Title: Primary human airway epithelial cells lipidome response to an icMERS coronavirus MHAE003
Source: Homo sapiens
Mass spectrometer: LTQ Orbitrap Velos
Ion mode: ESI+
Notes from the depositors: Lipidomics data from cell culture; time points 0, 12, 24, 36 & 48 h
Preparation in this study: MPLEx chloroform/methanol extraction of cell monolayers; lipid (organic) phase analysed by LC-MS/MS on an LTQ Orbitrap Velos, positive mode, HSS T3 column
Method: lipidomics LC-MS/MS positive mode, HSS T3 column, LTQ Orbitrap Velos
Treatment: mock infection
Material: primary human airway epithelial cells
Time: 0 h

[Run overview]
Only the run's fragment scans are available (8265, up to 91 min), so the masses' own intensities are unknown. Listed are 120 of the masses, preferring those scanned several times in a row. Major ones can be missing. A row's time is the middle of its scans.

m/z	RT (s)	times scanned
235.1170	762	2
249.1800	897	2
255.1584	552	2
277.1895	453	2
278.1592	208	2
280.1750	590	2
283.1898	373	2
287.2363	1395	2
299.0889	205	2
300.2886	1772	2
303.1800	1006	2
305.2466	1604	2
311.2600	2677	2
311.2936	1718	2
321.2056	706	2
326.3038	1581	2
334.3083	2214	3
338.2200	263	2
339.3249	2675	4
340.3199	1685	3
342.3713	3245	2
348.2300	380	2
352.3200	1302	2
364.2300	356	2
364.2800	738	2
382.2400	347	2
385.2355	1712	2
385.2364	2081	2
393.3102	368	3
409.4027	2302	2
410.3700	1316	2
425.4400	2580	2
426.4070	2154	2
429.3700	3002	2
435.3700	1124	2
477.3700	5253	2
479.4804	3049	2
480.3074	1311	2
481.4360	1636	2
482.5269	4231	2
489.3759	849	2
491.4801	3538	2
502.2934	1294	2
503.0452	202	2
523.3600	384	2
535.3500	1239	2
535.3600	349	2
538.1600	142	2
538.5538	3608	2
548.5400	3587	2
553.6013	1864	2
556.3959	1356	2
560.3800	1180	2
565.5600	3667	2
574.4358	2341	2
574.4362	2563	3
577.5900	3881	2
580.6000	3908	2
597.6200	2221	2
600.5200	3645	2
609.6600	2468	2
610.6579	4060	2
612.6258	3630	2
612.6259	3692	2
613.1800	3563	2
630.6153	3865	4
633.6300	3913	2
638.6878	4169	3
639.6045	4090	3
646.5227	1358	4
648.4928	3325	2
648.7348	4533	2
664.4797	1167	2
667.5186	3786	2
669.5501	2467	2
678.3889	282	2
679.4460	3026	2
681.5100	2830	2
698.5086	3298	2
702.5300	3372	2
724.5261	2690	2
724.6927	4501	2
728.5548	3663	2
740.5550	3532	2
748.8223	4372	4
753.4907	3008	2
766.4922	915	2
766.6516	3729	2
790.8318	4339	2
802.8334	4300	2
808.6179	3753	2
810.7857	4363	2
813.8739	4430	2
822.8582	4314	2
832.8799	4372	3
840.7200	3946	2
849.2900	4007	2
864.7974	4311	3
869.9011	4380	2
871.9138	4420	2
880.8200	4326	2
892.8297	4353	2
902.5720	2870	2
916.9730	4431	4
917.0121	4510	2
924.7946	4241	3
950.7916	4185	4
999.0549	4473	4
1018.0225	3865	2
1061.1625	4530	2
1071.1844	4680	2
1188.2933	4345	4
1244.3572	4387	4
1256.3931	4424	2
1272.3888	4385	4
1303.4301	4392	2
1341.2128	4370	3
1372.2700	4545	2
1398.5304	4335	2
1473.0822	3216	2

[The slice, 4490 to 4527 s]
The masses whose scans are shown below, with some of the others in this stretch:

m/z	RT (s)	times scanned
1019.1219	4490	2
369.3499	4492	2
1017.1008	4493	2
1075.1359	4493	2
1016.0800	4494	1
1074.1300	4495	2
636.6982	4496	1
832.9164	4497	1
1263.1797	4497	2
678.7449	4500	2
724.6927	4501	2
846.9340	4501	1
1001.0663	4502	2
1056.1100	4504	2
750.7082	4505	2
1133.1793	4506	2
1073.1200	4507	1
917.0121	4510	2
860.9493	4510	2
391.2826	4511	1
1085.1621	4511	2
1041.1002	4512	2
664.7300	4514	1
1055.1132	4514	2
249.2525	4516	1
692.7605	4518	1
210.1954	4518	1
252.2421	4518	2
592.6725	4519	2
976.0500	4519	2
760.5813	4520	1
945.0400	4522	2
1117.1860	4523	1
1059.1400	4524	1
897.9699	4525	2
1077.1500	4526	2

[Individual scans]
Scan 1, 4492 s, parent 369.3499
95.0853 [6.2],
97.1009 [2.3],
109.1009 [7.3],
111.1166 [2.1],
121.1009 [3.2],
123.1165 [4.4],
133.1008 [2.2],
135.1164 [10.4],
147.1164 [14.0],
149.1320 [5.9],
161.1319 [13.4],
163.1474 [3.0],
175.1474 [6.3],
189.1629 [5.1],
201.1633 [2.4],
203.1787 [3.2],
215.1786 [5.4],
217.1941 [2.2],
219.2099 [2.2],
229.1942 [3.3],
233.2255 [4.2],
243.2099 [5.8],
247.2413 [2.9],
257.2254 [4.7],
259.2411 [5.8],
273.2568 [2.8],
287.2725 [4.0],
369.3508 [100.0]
Composition C27H45+; not identified further. (p = 1.00) Likely class: Steroids and steroid derivatives.

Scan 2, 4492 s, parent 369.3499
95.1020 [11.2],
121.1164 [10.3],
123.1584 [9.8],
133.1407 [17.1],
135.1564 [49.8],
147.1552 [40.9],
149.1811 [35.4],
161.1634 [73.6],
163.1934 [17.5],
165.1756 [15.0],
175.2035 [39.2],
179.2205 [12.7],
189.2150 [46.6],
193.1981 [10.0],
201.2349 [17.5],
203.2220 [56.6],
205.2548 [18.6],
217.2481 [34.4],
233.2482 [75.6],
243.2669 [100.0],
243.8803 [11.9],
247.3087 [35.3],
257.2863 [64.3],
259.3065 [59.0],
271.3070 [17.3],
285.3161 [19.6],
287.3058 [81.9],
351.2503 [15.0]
Composition C27H45+; not identified further. A better scan would help confirm this. Much of the strong signal is not assigned to this ion.

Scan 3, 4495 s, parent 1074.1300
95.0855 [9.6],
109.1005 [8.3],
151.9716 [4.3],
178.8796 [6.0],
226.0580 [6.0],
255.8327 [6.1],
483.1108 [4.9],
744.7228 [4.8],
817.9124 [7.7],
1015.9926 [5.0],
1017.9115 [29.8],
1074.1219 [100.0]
Fragments with one fitting formula: 109.1005 C8H13+, 95.0855 C7H11+. No formula scored well. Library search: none.

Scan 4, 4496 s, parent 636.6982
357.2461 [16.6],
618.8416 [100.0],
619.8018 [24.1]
Best ion formula, uncertain: C43H90NO+. A better scan would help confirm this.

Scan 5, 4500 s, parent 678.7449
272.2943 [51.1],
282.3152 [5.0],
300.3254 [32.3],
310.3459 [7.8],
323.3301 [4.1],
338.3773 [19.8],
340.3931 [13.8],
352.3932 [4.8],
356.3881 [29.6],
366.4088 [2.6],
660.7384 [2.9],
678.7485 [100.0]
Candidate ion formulas, none certain: C46H96NO+ 0.43. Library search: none.

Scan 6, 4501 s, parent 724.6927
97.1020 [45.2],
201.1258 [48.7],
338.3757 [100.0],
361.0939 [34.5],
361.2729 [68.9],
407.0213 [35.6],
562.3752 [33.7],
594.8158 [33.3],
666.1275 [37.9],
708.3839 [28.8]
Best ion formula, uncertain: C49H90NO2+. A better scan would help confirm this.

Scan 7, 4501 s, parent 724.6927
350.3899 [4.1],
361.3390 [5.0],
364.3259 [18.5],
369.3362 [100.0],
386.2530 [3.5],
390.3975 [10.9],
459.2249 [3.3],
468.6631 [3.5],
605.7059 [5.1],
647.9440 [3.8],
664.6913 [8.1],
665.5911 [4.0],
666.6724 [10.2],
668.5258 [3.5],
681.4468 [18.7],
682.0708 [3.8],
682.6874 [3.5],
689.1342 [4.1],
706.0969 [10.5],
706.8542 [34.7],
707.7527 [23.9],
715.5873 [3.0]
Best ion formula, uncertain: C49H90NO2+. A better scan would help confirm this.

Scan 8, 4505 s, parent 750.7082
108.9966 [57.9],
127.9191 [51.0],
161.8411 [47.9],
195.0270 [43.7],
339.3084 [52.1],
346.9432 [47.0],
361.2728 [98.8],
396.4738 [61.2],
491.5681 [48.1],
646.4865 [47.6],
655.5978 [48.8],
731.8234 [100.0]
Best ion formula, uncertain: C51H92NO2+. A better scan would help confirm this.

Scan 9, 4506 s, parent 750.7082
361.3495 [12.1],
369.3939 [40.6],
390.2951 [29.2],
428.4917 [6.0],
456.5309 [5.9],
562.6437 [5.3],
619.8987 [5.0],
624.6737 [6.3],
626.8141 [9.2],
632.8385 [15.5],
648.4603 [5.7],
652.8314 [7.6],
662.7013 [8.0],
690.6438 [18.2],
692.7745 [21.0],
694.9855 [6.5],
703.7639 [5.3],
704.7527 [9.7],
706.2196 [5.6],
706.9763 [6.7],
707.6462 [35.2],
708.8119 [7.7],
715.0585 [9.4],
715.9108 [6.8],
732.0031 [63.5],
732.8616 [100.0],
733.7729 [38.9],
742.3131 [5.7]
Best ion formula, uncertain: C51H92NO2+. A better scan would help confirm this.

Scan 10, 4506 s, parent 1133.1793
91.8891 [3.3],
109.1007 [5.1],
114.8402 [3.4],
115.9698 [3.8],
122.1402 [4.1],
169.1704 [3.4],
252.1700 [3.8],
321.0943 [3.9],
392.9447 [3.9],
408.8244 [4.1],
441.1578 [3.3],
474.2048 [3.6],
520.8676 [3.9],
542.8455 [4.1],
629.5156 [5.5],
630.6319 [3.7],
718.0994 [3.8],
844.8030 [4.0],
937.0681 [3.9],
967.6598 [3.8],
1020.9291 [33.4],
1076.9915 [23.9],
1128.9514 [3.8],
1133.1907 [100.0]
Fragments with one fitting formula: 169.1704 C10H21N2+, 109.1007 C8H13+. No formula scored well. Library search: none.

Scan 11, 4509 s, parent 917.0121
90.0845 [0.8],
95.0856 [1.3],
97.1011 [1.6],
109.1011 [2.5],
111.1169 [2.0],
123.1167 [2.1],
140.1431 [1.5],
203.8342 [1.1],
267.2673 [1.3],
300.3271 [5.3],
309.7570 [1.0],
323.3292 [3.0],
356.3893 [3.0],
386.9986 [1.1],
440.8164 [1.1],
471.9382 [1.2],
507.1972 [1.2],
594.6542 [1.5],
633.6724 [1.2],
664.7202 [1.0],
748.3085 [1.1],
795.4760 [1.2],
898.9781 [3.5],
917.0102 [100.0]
Fragments with one fitting formula: 140.1431 C9H18N+, 123.1167 C9H15+, 111.1169 C8H15+, 109.1011 C8H13+, 97.1011 C7H13+. No formula scored well. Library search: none.

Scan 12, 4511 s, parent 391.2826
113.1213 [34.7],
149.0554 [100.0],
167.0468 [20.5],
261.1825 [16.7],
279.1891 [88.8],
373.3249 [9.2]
Best ion formula, uncertain: C24H39O4+. A better scan would help confirm this. Much of the strong signal is not assigned to this ion.

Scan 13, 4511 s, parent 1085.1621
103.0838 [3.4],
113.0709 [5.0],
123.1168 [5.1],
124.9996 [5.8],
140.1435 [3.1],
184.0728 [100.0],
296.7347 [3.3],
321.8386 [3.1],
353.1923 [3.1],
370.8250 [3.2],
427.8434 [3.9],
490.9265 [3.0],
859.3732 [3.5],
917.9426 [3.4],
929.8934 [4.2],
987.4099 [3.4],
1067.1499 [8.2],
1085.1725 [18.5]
Fragments with one fitting formula: 123.1168 C9H15+, 113.0709 C5H9N2O+. No formula scored well. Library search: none.

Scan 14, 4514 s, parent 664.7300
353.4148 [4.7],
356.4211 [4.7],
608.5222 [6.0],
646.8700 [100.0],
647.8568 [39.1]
Reads as inorganic or metal-containing ion. A better scan would help confirm this. (p = 0.78)

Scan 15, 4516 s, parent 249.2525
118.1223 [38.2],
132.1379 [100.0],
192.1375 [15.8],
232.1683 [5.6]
Fragments with one fitting formula: 132.1379 C7H18NO+, 118.1223 C6H16NO+. No formula scored well. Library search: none.

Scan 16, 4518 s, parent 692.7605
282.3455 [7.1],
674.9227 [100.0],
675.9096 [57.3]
Reads as inorganic or metal-containing ion. (p = 0.80)

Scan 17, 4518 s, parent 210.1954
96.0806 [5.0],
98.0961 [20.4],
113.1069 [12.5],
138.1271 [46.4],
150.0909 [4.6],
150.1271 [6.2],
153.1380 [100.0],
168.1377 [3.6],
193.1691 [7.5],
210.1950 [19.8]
Likely formula C12H23N3 ([M+H]+, ion C12H24N3+). (p = 0.85)

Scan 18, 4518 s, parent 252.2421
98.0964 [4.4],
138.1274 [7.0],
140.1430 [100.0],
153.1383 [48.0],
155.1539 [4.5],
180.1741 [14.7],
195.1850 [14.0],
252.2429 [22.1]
Assigned product ions: 195.1850 C12H23N2+, 180.1741 C12H22N+, 153.1383 C9H17N2+, 140.1430 C9H18N+. Likely formula C15H29N3 ([M+H]+, ion C15H30N3+). (p = 0.98)

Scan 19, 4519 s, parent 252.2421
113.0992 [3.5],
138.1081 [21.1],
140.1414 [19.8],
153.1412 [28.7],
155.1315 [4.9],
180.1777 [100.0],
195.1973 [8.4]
Composition C15H30N3+; not identified further. A better scan would help confirm this. Much of the strong signal is not assigned to this ion.

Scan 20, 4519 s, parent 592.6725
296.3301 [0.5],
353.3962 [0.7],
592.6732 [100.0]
Best ion formula, uncertain: C41H86N+.

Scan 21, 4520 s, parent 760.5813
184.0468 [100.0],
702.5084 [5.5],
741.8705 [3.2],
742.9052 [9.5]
Composition C42H83NO8P+; not identified further. A better scan would help confirm this.

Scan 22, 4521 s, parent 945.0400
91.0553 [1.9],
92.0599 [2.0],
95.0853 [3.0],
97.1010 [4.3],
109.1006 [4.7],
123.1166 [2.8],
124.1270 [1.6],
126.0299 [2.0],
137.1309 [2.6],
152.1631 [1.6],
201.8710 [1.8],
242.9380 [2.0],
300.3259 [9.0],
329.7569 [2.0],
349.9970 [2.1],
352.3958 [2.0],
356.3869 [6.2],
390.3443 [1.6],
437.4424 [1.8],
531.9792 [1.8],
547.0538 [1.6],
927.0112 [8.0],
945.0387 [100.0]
Fragments with one fitting formula: 123.1166 C9H15+, 109.1006 C8H13+, 97.1010 C7H13+, 95.0853 C7H11+. No formula scored well. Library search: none.

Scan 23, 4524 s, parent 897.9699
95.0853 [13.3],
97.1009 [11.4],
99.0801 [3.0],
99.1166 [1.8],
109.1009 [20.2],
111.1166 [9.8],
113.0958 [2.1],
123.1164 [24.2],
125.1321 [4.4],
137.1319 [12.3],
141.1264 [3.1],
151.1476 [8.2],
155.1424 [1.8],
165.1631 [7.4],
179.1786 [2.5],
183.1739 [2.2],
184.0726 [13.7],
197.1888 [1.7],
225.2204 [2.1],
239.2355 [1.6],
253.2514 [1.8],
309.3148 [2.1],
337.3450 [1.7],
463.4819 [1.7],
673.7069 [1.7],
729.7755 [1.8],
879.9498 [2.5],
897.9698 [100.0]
Fragments with one fitting formula: 137.1319 C10H17+, 123.1164 C9H15+, 109.1009 C8H13+, 97.1009 C7H13+, 95.0853 C7H11+. No formula scored well. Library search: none.

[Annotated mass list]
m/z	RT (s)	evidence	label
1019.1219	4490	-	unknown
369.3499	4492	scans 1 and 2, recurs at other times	C27H45+ (perhaps background, or a peak's tail)
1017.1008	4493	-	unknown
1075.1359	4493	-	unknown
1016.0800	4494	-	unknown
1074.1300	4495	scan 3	unknown
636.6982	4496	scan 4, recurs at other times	tentatively C43H90NO+ (perhaps background, or a peak's tail)
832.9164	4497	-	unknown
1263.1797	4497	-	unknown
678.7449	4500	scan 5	unknown
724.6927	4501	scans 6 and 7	tentatively C49H90NO2+
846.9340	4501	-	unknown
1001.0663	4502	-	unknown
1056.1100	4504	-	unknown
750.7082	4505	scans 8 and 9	tentatively C51H92NO2+
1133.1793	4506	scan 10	unknown
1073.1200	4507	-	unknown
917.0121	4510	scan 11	unknown
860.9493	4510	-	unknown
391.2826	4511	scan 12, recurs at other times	tentatively C24H39O4+ (the spectrum may be mixed) (perhaps background, or a peak's tail)
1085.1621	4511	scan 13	unknown
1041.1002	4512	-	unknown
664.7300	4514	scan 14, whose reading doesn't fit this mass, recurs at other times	unknown (perhaps background, or a peak's tail)
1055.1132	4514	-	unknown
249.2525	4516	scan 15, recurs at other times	unknown (perhaps background, or a peak's tail)
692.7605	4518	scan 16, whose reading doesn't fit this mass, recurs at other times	unknown (perhaps background, or a peak's tail)
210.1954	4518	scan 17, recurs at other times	probably C12H23N3 [M+H]+ (perhaps background, or a peak's tail)
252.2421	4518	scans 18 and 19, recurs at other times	probably C15H29N3 [M+H]+ (perhaps background, or a peak's tail)
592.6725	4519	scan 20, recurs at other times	tentatively C41H86N+ (perhaps background, or a peak's tail)
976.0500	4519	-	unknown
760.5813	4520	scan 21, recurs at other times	probably C42H83NO8P+ (perhaps background, or a peak's tail)
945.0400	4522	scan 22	unknown
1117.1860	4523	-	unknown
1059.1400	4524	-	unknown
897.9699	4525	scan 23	unknown
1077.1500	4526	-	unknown